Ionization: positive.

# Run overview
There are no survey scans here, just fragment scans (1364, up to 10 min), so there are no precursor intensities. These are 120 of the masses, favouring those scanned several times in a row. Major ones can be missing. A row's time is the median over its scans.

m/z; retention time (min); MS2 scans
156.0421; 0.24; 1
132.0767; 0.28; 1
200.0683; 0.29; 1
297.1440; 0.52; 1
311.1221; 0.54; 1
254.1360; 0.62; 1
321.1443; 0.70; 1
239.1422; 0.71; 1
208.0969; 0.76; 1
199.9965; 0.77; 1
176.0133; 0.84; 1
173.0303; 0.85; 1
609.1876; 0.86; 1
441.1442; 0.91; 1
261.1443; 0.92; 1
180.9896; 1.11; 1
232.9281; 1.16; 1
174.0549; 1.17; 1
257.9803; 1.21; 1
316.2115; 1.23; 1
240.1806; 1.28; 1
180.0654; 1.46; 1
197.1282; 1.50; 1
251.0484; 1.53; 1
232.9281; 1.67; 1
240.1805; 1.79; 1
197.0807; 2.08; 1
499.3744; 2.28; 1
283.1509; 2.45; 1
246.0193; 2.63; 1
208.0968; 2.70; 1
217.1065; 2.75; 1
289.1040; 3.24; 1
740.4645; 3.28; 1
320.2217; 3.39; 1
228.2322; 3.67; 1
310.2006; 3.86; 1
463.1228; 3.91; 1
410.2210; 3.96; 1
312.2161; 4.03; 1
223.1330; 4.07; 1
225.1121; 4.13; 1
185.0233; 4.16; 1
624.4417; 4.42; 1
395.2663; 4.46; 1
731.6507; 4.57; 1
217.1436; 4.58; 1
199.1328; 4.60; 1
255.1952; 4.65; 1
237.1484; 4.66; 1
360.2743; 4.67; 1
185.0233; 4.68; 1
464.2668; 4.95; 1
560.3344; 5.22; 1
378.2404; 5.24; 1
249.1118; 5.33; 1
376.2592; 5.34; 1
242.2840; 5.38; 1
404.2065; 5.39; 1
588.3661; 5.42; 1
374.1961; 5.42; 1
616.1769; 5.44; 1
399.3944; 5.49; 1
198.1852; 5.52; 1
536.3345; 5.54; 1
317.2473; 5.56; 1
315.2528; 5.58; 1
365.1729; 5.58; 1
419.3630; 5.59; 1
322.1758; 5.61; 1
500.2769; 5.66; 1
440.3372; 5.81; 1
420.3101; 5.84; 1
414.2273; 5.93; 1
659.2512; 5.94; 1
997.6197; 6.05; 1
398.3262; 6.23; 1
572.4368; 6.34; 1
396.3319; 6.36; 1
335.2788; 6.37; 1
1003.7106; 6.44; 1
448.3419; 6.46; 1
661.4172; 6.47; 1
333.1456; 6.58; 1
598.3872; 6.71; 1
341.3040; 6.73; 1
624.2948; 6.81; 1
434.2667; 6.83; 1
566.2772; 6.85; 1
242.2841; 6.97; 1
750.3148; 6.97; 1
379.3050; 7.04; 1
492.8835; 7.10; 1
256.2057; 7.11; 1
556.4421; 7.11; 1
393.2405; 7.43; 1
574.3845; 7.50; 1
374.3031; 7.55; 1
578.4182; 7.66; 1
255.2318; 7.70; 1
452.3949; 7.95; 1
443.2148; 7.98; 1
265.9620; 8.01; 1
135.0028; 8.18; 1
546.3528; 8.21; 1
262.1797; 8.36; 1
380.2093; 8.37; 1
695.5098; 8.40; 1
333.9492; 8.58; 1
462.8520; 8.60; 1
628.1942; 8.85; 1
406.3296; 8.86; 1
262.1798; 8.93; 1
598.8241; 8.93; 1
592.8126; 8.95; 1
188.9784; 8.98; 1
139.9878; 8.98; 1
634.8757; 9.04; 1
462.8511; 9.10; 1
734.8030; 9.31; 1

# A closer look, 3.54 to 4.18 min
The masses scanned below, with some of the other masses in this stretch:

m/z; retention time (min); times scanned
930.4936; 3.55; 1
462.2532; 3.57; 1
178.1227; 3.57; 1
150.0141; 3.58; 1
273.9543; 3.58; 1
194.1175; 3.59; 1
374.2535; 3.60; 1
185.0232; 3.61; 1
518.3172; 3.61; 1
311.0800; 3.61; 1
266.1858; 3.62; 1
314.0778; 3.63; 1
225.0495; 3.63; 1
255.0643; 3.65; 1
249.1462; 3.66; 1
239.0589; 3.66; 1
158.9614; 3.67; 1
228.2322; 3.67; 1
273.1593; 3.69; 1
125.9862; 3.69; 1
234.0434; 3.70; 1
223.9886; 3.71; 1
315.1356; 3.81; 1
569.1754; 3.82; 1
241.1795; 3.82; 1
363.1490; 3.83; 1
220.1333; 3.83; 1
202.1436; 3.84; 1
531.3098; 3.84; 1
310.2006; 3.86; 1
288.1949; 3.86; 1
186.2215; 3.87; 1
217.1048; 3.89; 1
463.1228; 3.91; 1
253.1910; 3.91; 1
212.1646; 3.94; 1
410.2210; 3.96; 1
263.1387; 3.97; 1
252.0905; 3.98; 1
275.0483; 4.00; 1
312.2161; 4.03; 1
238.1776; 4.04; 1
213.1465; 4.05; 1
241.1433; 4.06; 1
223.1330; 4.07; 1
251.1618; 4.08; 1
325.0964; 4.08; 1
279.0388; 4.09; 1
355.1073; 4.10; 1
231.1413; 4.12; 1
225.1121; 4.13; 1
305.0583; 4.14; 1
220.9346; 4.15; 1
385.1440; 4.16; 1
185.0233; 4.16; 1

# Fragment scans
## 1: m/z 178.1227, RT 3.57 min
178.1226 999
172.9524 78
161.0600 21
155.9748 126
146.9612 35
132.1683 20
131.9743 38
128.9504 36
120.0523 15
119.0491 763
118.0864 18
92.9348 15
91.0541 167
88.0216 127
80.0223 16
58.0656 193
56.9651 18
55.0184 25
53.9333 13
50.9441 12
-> Composition C11H16NO+; not identified further. A better scan would help confirm this. Confidence 0.98.
Peak formulas, by exact mass:
- 58.0656 = C3H8N+
- 91.0541 = C7H7+ (loss of C4H9NO)
- 119.0491 = C8H7O+ (loss of C3H9N)
- 178.1226 = precursor

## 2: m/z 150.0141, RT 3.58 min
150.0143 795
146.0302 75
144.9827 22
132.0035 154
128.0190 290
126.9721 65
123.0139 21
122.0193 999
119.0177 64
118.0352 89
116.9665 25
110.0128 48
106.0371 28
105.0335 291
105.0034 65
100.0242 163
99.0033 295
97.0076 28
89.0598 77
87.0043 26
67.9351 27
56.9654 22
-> Reads as magnesium adduct ion (MgC4H7O3Na+). Confidence 0.51.

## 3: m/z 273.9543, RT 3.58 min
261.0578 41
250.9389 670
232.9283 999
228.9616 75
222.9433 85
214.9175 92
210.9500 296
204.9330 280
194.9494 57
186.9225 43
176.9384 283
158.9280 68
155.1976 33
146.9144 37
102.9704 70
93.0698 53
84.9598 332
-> Reads as inorganic or metal-containing ion. Confidence 0.80.

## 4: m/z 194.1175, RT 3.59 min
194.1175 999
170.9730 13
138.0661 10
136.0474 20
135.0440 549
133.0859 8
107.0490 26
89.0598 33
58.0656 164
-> Tentatively (4-carboxyphenyl)methyl-trimethylazanium, C[N+](C)(C)Cc1ccc(C(=O)O)cc1 (C11H16NO2, [M]+). Confidence 0.58.
Ranked candidates for C11H16NO2 [M]+:
- (4-carboxyphenyl)methyl-trimethylazanium, C[N+](C)(C)Cc1ccc(C(=O)O)cc1 (0.58)
- (3-carboxyphenyl)methyl-trimethylazanium, C[N+](C)(C)Cc1cccc(C(=O)O)c1 (0.06)
- none of these (0.36)
Peak formulas, by exact mass:
- 58.0656 = C3H8N+
- 107.0490 = C7H7O+ (loss of C4H9NO)
- 135.0440 = C8H7O2+ (loss of C3H9N)
- 194.1175 = precursor

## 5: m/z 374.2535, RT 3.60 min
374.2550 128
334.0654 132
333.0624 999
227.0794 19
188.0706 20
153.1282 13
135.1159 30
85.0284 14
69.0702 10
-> Tentative composition C19H36NO6+. The call may need more than this one scan. Much of the strong signal is not assigned to this ion.

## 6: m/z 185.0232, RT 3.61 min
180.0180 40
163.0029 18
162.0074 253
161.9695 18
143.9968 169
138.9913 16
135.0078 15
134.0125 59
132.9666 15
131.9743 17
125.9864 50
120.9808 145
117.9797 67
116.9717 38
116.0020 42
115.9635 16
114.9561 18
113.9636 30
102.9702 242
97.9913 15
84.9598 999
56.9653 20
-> Reads as calcium adduct ion (CaC5H9N2O3+). Confidence 0.93.

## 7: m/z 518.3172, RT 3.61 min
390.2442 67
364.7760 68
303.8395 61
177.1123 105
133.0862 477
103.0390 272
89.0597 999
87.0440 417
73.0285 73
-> Ion C22H48NO12+, likely [M+NH4]+ of C22H44O12; structure open. Confidence 0.83.
Ranked candidates:
- COC(=O)CCOCCOCCOCCOCCOCCOCCOCCOCCOCCO as [M+NH4]+ (0.23)
- NOCCOCCOCCOCCOCCOCCOCCOCCOCCOCCOCCO as [M+H]+ (0.22)
- none of these (0.55)
Peak formulas, by exact mass:
- 73.0285 = C3H5O2+
- 87.0440 = C4H7O2+
- 89.0597 = C4H9O2+
- 103.0390 = C4H7O3+
- 133.0862 = C6H13O3+
- 177.1123 = C8H17O4+

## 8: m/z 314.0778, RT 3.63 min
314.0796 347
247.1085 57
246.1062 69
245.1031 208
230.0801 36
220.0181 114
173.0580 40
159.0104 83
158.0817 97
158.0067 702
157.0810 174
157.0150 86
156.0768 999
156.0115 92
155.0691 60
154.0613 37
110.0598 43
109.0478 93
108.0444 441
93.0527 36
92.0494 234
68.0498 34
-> Fragments with one fitting formula: 158.0817 C7H12NO3+, 156.0768 C6H10N3O2+, 108.0444 C6H6NO+, 92.0494 C6H6N+.

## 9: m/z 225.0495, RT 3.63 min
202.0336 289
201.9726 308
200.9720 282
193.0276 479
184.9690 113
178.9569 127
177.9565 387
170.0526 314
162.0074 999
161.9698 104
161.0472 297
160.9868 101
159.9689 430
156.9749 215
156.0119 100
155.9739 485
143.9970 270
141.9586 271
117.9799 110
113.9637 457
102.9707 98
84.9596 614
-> Unknown.

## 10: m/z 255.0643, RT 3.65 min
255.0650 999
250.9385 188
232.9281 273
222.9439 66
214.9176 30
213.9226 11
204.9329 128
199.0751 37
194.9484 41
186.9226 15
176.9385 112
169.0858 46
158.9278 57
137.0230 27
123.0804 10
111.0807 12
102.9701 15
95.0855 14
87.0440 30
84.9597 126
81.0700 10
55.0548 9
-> Reads as inorganic or metal-containing ion. Confidence 0.80.

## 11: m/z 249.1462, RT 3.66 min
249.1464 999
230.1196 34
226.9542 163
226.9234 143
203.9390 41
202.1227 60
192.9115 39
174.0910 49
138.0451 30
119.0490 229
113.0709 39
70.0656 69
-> Reads as inorganic or metal-containing ion. A better scan would help confirm this. Confidence 0.78.

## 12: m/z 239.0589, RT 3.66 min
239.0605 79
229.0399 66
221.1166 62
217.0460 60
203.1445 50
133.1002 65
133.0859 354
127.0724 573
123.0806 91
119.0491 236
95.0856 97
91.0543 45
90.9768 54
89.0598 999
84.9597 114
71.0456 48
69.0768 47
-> Tentative composition C13H13NaOP+. This ion alone may not settle the call. Much of the strong signal is not assigned to this ion.

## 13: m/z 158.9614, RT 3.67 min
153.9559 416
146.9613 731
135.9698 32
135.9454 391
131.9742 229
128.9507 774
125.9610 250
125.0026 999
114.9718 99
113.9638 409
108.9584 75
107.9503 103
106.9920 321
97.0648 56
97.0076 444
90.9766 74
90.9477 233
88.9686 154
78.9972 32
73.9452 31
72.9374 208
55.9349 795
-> Reads as salt cluster ion. Confidence 0.80.

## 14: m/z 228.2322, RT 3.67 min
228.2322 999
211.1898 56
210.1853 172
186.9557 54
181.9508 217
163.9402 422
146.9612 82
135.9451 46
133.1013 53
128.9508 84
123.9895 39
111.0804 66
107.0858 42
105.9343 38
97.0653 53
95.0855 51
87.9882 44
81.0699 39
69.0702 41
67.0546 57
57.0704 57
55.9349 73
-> Reads as inorganic or metal-containing ion. A better scan would help confirm this. Confidence 0.78.

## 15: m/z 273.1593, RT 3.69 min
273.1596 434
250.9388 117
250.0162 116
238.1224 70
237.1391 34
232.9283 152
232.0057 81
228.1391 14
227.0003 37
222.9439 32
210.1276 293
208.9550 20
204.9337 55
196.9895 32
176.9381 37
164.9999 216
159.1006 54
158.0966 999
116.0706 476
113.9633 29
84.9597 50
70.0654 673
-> Tentative composition C16H21N2O2+. Confidence 0.64.
Peak formulas, by exact mass:
- 70.0654 = C4H8N+
- 116.0706 = C5H10NO2+
- 158.0966 = C11H12N+
- 210.1276 = C15H16N+ (loss of CH5NO2)
- 238.1224 = C16H16NO+ (loss of H2O + NH3)
- 273.1596 = precursor

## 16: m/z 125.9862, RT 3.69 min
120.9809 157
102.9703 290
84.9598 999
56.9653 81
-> Reads as calcium adduct ion (CaC3H4NO2+). Confidence 0.65.

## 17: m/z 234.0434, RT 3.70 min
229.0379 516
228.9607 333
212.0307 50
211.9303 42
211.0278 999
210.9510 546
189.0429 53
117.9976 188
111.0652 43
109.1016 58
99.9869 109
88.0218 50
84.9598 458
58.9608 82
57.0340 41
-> Reads as calcium adduct ion (CaC10H12NO3+). A better scan would help confirm this. Confidence 0.83.

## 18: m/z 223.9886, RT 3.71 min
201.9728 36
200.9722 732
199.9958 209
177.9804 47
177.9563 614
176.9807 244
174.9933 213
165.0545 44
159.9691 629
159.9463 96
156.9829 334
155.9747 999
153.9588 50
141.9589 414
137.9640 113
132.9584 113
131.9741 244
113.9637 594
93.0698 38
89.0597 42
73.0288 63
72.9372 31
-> Reads as inorganic or metal-containing ion. Confidence 0.80.

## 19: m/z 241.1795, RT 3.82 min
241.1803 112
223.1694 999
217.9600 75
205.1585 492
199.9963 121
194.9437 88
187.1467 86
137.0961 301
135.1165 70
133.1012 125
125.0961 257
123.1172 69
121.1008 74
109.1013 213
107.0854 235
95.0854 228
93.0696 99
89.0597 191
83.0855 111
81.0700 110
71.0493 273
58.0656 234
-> Ion C14H25O3+, likely [M+H]+ of C14H24O3; structure open. Confidence 0.72.
Peak formulas, by exact mass:
- 71.0493 = C4H7O+
- 81.0700 = C6H9+
- 83.0855 = C6H11+
- 93.0696 = C7H9+
- 95.0854 = C7H11+
- 107.0854 = C8H11+
- 109.1013 = C8H13+
- 121.1008 = C9H13+
- 123.1172 = C9H15+
- 125.0961 = C8H13O+
- 135.1165 = C10H15+
- 137.0961 = C9H13O+
- 205.1585 = C14H21O+ (loss of 2 H2O)
- 223.1694 = C14H23O2+ (loss of H2O)
- 241.1803 = precursor

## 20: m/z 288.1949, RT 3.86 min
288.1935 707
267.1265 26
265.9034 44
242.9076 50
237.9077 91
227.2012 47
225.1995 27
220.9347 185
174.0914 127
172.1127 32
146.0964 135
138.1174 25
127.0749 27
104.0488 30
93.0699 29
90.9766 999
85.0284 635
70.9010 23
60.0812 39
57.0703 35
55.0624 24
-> Fragments with one fitting formula: 146.0964 C10H12N+, 85.0284 C4H5O2+.

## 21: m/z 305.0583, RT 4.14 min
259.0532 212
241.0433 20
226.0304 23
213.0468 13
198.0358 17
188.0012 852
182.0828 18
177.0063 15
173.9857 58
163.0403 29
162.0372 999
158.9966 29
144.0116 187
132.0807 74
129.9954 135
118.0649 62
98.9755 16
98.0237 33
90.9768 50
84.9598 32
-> Losses from the precursor: CH2O2 to 259.0532. Formula candidates: C14H13N2O4S+ 0.68. The first would be C14H12N2O4S as [M+H]+. Under C14H13N2O4S+: assigned ions: 259.0532 C13H11N2O2S+, 188.0012 C6H6NO4S+, 173.9857 C5H4NO4S+, 162.0372 C9H8NS+, 144.0116 C5H6NO2S+, 132.0807 C9H10N+, 129.9954 C4H4NO2S+, 118.0649 C8H8N+.

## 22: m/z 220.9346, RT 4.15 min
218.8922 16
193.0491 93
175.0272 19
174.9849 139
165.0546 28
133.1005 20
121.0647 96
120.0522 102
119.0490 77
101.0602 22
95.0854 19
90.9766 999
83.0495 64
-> Not annotated.

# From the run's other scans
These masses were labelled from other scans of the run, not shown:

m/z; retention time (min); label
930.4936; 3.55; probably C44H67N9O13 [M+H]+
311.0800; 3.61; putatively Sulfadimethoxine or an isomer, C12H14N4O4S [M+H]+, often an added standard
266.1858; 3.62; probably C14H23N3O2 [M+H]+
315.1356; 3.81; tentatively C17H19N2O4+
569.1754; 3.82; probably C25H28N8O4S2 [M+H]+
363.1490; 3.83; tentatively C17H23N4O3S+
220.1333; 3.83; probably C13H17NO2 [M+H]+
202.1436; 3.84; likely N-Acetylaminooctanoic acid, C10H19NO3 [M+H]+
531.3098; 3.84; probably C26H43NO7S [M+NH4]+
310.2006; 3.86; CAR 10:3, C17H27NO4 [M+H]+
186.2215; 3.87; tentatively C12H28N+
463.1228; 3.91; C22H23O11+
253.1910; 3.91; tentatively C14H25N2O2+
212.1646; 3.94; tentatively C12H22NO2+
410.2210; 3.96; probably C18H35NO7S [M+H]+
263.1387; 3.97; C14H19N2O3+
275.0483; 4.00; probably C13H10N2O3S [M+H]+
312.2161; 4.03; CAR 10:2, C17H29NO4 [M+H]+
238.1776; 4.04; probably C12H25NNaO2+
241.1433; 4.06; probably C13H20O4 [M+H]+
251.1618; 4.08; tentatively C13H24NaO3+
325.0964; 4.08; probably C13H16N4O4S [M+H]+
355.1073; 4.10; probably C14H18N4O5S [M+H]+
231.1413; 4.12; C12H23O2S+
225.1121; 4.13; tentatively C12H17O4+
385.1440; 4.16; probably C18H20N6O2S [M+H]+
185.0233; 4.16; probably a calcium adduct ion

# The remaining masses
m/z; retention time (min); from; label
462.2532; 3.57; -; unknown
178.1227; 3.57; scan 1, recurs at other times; probably C11H16NO+ (perhaps background, or a peak's tail)
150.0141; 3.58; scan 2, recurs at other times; probably a magnesium adduct ion (perhaps background, or a peak's tail)
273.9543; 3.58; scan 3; probably an inorganic or metal-containing ion
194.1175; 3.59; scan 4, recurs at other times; tentatively (4-carboxyphenyl)methyl-trimethylazanium, C11H16NO2 [M]+, usually a lab contaminant (perhaps background, or a peak's tail)
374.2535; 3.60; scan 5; tentatively C19H36NO6+ (the spectrum may be mixed)
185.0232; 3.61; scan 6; probably a calcium adduct ion
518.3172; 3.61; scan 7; probably C22H44O12 [M+NH4]+
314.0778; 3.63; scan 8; unknown
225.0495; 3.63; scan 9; unknown
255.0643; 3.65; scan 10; probably an inorganic or metal-containing ion
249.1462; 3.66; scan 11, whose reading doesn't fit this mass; unknown
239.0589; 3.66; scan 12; tentatively C13H13NaOP+ (the spectrum may be mixed)
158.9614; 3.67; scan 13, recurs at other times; probably a salt cluster ion (perhaps background, or a peak's tail)
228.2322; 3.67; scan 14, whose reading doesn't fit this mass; unknown
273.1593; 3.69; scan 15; tentatively C16H21N2O2+
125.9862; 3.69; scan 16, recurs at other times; probably a calcium adduct ion (perhaps background, or a peak's tail)
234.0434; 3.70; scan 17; probably a calcium adduct ion
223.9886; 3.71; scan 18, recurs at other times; probably an inorganic or metal-containing ion (perhaps background, or a peak's tail)
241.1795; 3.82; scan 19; probably C14H24O3 [M+H]+
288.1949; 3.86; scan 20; unknown
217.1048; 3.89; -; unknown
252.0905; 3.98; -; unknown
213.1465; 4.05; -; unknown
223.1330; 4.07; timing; probably [M+H-H2O]+ of the molecule that gives 241.1433 (C13H20O4)
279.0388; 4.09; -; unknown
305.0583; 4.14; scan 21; unknown
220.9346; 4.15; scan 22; unknown

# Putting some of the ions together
- At 4.06 min, 2 masses probably come from one molecule, C13H20O4: 241.1433 [M+H]+ and 223.1330 [M+H-H2O]+.